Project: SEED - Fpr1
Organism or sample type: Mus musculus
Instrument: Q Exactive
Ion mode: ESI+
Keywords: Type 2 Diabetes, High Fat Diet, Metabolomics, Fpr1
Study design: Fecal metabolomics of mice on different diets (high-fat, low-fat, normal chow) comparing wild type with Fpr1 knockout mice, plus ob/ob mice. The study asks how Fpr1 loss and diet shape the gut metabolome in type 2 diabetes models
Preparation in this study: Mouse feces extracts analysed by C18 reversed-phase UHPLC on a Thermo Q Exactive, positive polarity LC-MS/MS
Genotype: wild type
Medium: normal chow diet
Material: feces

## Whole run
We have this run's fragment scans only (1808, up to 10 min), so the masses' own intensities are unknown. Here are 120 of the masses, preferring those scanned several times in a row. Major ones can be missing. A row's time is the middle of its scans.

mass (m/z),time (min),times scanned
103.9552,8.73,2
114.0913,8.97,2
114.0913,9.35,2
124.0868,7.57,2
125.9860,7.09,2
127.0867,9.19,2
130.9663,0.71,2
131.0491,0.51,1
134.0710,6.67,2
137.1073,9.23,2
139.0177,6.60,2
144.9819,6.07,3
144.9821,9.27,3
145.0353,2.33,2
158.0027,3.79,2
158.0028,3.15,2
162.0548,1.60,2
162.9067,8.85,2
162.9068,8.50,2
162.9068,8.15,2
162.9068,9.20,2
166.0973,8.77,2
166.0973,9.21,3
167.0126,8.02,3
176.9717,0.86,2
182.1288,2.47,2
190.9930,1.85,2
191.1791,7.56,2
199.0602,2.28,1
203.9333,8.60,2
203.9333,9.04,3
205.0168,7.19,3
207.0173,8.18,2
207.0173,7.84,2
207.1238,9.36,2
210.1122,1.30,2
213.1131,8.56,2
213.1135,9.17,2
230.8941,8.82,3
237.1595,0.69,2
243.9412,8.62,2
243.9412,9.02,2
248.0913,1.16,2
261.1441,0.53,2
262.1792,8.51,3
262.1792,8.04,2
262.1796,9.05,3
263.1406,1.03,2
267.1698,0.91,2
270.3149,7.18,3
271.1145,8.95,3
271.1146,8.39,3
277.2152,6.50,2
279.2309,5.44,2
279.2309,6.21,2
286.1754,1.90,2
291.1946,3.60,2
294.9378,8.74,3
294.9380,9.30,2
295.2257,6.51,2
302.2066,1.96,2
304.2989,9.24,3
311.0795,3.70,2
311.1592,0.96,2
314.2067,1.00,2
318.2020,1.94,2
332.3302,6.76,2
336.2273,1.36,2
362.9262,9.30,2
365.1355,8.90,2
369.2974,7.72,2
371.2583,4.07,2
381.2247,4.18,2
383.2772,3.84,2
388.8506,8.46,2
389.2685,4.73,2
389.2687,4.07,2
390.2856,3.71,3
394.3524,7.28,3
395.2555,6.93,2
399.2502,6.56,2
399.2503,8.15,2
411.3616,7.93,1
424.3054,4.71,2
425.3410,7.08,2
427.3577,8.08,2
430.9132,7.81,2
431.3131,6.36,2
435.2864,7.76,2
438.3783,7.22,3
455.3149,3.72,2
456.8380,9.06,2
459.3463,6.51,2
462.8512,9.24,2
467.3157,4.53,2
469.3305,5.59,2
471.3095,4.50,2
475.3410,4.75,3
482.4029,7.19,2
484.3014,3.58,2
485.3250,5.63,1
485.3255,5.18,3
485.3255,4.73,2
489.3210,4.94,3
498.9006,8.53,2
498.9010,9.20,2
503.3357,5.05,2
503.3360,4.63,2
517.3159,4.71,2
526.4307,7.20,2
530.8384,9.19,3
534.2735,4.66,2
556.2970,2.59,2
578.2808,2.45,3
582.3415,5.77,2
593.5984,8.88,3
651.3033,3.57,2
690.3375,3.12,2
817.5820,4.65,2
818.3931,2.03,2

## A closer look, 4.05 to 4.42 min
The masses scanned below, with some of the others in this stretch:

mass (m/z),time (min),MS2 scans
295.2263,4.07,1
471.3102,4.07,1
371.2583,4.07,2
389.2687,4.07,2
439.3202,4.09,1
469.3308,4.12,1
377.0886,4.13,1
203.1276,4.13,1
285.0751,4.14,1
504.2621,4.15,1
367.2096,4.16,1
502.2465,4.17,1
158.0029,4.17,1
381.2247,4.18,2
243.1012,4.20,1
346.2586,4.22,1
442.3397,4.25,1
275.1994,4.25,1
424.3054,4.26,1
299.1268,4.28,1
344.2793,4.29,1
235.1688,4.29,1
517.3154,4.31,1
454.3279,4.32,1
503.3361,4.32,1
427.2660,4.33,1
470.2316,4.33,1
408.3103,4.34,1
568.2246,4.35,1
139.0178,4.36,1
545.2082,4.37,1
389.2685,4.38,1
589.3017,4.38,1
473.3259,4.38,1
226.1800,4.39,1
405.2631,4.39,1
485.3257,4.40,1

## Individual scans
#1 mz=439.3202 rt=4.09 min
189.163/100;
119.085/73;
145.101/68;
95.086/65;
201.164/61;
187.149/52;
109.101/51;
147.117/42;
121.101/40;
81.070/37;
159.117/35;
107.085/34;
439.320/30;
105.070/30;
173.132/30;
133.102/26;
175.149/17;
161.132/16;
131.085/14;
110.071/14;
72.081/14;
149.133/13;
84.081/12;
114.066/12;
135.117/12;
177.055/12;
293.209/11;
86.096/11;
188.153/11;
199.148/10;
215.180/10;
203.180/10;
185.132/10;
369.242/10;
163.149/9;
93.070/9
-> Fragments with one fitting formula: 147.117 C11H15+, 145.101 C11H13+, 119.085 C9H11+, 109.101 C8H13+, 95.086 C7H11+.

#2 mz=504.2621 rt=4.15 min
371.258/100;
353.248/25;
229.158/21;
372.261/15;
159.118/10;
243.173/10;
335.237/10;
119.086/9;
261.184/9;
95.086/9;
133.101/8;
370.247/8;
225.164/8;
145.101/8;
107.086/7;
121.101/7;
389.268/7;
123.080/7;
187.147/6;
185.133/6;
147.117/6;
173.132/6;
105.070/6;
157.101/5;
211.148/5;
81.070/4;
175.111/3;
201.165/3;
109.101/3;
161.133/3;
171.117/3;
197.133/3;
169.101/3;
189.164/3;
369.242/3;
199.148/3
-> Fragment formulas: 229.158 C16H21O+, 159.118 C12H15+, 119.086 C9H11+. Ion formula C24H42NO8S+; adduct and structure open.

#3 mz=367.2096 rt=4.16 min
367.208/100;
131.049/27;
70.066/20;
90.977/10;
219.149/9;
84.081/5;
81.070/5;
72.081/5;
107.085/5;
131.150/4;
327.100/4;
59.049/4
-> Fragments with one fitting formula: 107.085 C8H11+, 84.081 C5H10N+, 81.070 C6H9+, 72.081 C4H10N+, 70.066 C4H8N+.

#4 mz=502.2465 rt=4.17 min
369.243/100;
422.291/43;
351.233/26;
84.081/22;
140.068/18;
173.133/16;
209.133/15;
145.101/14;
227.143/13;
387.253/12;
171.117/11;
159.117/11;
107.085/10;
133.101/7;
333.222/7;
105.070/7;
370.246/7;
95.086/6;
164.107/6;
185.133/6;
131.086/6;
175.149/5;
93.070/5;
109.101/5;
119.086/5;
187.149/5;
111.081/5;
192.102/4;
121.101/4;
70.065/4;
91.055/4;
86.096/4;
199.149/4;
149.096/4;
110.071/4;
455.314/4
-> Neutral losses: SO3 to 422.291. Assigned ions: 422.291 C24H40NO5+, 227.143 C16H19O+, 209.133 C16H17+, 173.133 C13H17+, 171.117 C13H15+, 145.101 C11H13+. Best ion formula, uncertain: C24H40NO8S+.

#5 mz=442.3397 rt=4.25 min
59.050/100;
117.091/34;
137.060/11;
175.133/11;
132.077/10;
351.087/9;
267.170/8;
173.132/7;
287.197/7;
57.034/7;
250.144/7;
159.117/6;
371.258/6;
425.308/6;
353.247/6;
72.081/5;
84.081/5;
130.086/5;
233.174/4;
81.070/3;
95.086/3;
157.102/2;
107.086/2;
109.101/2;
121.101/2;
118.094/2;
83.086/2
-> Assigned ions: 137.060 C8H9O2+, 117.091 C6H13O2+, 59.050 C3H7O+. [M+NH4]+ of C21H44O8, probably PPG (7), CC(O)COC(C)COC(C)COC(C)COC(C)COC(C)COC(C)CO. Confidence 0.85. Likely class: Organooxygen compounds.
Chance of each structure for C21H44O8 [M+NH4]+: PPG (7), CC(O)COC(C)COC(C)COC(C)COC(C)COC(C)COC(C)CO (0.85); something else (0.15)

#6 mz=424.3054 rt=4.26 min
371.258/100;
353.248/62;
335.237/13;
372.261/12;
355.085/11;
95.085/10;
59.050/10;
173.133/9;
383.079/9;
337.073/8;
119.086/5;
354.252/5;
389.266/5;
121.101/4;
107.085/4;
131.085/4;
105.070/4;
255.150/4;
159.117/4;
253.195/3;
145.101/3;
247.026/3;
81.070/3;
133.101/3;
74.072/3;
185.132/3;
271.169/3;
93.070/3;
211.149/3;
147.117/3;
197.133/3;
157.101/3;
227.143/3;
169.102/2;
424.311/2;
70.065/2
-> Assigned product ions: 371.258 C24H35O3+, 353.248 C24H33O2+. Likely formula C24H38O5 ([M+NH4]+, ion C24H42NO5+). Confidence 0.92.

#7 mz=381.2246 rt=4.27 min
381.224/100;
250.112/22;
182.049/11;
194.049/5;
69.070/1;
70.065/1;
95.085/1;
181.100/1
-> Best ion formula, uncertain: C19H34NaO6+. Another ion of the same compound would help confirm this.

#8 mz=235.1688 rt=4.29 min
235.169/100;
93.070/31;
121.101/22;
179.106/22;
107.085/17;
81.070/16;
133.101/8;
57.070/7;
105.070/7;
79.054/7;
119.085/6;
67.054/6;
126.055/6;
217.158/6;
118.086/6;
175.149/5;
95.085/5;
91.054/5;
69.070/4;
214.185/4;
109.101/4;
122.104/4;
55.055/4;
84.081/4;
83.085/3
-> Neutral losses: H2O to 217.158, C4H8 to 179.106, C2H4O2 to 175.149. Fragments with one fitting formula: 133.101 C10H13+, 121.101 C9H13+, 107.085 C8H11+, 93.070 C7H9+, 81.070 C6H9+.

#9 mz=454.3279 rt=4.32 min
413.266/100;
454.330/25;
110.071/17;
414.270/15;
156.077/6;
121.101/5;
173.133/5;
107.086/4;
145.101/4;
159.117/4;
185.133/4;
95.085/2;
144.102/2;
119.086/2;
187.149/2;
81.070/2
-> Fragments with one fitting formula: 156.077 C6H10N3O2+, 110.071 C5H8N3+.

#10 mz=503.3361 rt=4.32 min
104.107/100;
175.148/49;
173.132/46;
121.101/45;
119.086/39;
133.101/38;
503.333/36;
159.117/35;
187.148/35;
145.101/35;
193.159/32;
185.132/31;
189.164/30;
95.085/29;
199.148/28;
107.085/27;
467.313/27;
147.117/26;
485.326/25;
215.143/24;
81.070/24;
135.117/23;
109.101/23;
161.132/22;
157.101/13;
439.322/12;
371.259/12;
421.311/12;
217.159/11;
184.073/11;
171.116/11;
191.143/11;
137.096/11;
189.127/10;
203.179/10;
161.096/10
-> Neutral losses: H2O to 485.326, CH2O2 + H2O to 439.322. Fragment formulas: 175.148 C13H19+, 173.132 C13H17+, 159.117 C12H15+, 133.101 C10H13+, 121.101 C9H13+, 119.086 C9H11+. Ion formula C30H47O6+; adduct and structure open. Confidence 0.98.

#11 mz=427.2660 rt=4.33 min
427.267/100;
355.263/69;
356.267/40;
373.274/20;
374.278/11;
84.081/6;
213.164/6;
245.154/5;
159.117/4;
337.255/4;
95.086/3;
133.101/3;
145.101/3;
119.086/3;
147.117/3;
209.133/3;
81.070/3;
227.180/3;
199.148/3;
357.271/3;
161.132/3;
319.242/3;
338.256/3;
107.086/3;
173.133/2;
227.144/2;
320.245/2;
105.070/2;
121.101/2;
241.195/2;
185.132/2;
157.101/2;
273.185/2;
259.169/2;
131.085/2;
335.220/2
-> Ion formula C21H40NaO7+; adduct and structure open. Another ion of the same compound would help confirm this.

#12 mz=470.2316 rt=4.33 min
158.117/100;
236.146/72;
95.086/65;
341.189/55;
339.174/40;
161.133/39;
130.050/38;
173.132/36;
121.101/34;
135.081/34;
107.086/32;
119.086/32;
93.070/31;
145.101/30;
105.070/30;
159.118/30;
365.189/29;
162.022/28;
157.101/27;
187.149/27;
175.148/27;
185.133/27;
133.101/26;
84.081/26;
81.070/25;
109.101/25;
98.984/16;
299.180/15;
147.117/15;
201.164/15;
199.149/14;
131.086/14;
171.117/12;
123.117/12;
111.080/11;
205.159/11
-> Neutral losses: C5H7NO3 to 341.189. Fragments with one fitting formula: 173.132 C13H17+, 161.133 C12H17+, 158.117 C8H16NO2+, 130.050 C5H8NO3+, 95.086 C7H11+. Formula candidates: C22H36N3O6S+, score 0.47.

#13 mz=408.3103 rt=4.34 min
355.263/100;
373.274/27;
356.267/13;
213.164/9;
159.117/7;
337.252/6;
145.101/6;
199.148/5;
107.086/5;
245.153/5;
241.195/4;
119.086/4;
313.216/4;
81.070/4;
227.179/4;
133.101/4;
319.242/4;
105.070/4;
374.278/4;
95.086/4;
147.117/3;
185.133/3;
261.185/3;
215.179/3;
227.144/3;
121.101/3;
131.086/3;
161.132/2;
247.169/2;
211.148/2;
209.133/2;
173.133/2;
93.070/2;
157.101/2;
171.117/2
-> Neutral losses: H2O + NH3 to 373.274. Peaks explained: 373.274 C24H37O3+, 355.263 C24H35O2+, 337.252 C24H33O+, 213.164 C16H21+, 159.117 C12H15+, 145.101 C11H13+. [M+NH4]+ of C24H38O4; a weak lead is 7alpha-hydroxy-3-oxo-5beta-cholan-24-oate, CC(CCC(=O)O)C1CCC2C3C(O)CC4CC(=O)CCC4(C)C3CCC12C or something close to it. Confidence 0.69.

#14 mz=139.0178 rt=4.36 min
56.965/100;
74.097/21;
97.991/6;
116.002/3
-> Reads as inorganic or metal-containing ion. Confidence 0.80.

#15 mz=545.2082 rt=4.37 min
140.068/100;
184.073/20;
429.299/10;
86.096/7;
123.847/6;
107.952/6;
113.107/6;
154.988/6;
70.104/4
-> Fragments with one fitting formula: 113.107 C6H13N2+, 86.096 C5H12N+.

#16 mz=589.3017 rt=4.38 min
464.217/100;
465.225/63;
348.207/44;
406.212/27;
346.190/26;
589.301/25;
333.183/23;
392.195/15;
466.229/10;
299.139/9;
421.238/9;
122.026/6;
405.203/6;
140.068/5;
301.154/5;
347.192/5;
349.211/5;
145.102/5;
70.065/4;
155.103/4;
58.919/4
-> Fragments: 464.217 C26H30N3O5+, 406.212 C24H28N3O3+, 348.207 C22H26N3O+, 346.190 C22H24N3O+. Likely formula C33H40N4O6 ([M+H]+, ion C33H41N4O6+). Confidence 0.84. Likely class: Tetrapyrroles and derivatives.
Chance of each structure for C33H40N4O6 [M+H]+: CC=C1C(=CC2=NC(=Cc3[nH]c(CC4NC(=O)C(CC)=C4C)c(C)c3CCC(=O)O)C(CCC(=O)O)=C2C)NC(=O)C1C (in silico) (0.13); something else (0.87)

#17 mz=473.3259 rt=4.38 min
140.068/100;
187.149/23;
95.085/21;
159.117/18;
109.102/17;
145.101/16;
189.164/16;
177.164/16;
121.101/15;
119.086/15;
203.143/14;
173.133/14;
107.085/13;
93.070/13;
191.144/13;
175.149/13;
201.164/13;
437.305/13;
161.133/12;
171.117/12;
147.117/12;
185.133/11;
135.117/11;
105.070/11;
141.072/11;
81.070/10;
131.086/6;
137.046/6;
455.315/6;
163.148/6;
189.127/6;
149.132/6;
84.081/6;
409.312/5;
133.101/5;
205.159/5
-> Neutral losses: 2 H2O to 437.305. Assigned ions: 187.149 C14H19+, 159.117 C12H15+, 109.102 C8H13+, 95.085 C7H11+. Best ion formula, uncertain: C29H45O5+. Confidence 0.78.

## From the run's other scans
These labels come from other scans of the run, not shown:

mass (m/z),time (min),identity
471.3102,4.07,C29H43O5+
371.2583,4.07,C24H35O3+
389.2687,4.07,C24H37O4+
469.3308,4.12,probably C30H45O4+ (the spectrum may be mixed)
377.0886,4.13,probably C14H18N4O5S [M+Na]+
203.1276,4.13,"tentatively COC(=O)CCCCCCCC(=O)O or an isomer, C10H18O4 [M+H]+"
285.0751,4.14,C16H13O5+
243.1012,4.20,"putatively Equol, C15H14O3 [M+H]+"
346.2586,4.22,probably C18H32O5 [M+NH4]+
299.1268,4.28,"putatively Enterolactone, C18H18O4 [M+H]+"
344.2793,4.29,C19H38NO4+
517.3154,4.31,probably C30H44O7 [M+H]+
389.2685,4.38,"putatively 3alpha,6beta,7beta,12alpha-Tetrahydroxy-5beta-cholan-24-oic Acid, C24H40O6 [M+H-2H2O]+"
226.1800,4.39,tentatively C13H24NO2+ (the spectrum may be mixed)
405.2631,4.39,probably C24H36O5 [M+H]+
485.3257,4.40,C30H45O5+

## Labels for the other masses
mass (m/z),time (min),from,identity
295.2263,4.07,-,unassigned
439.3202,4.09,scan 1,unassigned
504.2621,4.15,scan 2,probably C24H42NO8S+
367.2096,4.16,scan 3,unassigned
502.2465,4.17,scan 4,tentatively C24H40NO8S+
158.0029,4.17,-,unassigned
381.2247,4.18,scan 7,tentatively C19H34NaO6+
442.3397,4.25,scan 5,"likely PPG (7), C21H44O8 [M+NH4]+, usually a lab contaminant"
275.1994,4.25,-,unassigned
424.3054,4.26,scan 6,probably C24H38O5 [M+NH4]+
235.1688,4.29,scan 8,unassigned
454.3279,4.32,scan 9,unassigned
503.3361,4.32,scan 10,C30H47O6+
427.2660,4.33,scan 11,probably C21H40NaO7+
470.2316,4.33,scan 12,unassigned
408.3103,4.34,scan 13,"tentatively 7alpha-hydroxy-3-oxo-5beta-cholan-24-oate or an isomer, C24H38O4 [M+NH4]+"
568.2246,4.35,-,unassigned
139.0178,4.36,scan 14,probably an inorganic or metal-containing ion
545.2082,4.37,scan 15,unassigned
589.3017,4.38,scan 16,probably C33H40N4O6 [M+H]+
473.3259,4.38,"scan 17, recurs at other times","tentatively C29H45O5+ (perhaps background, or a peak's tail)"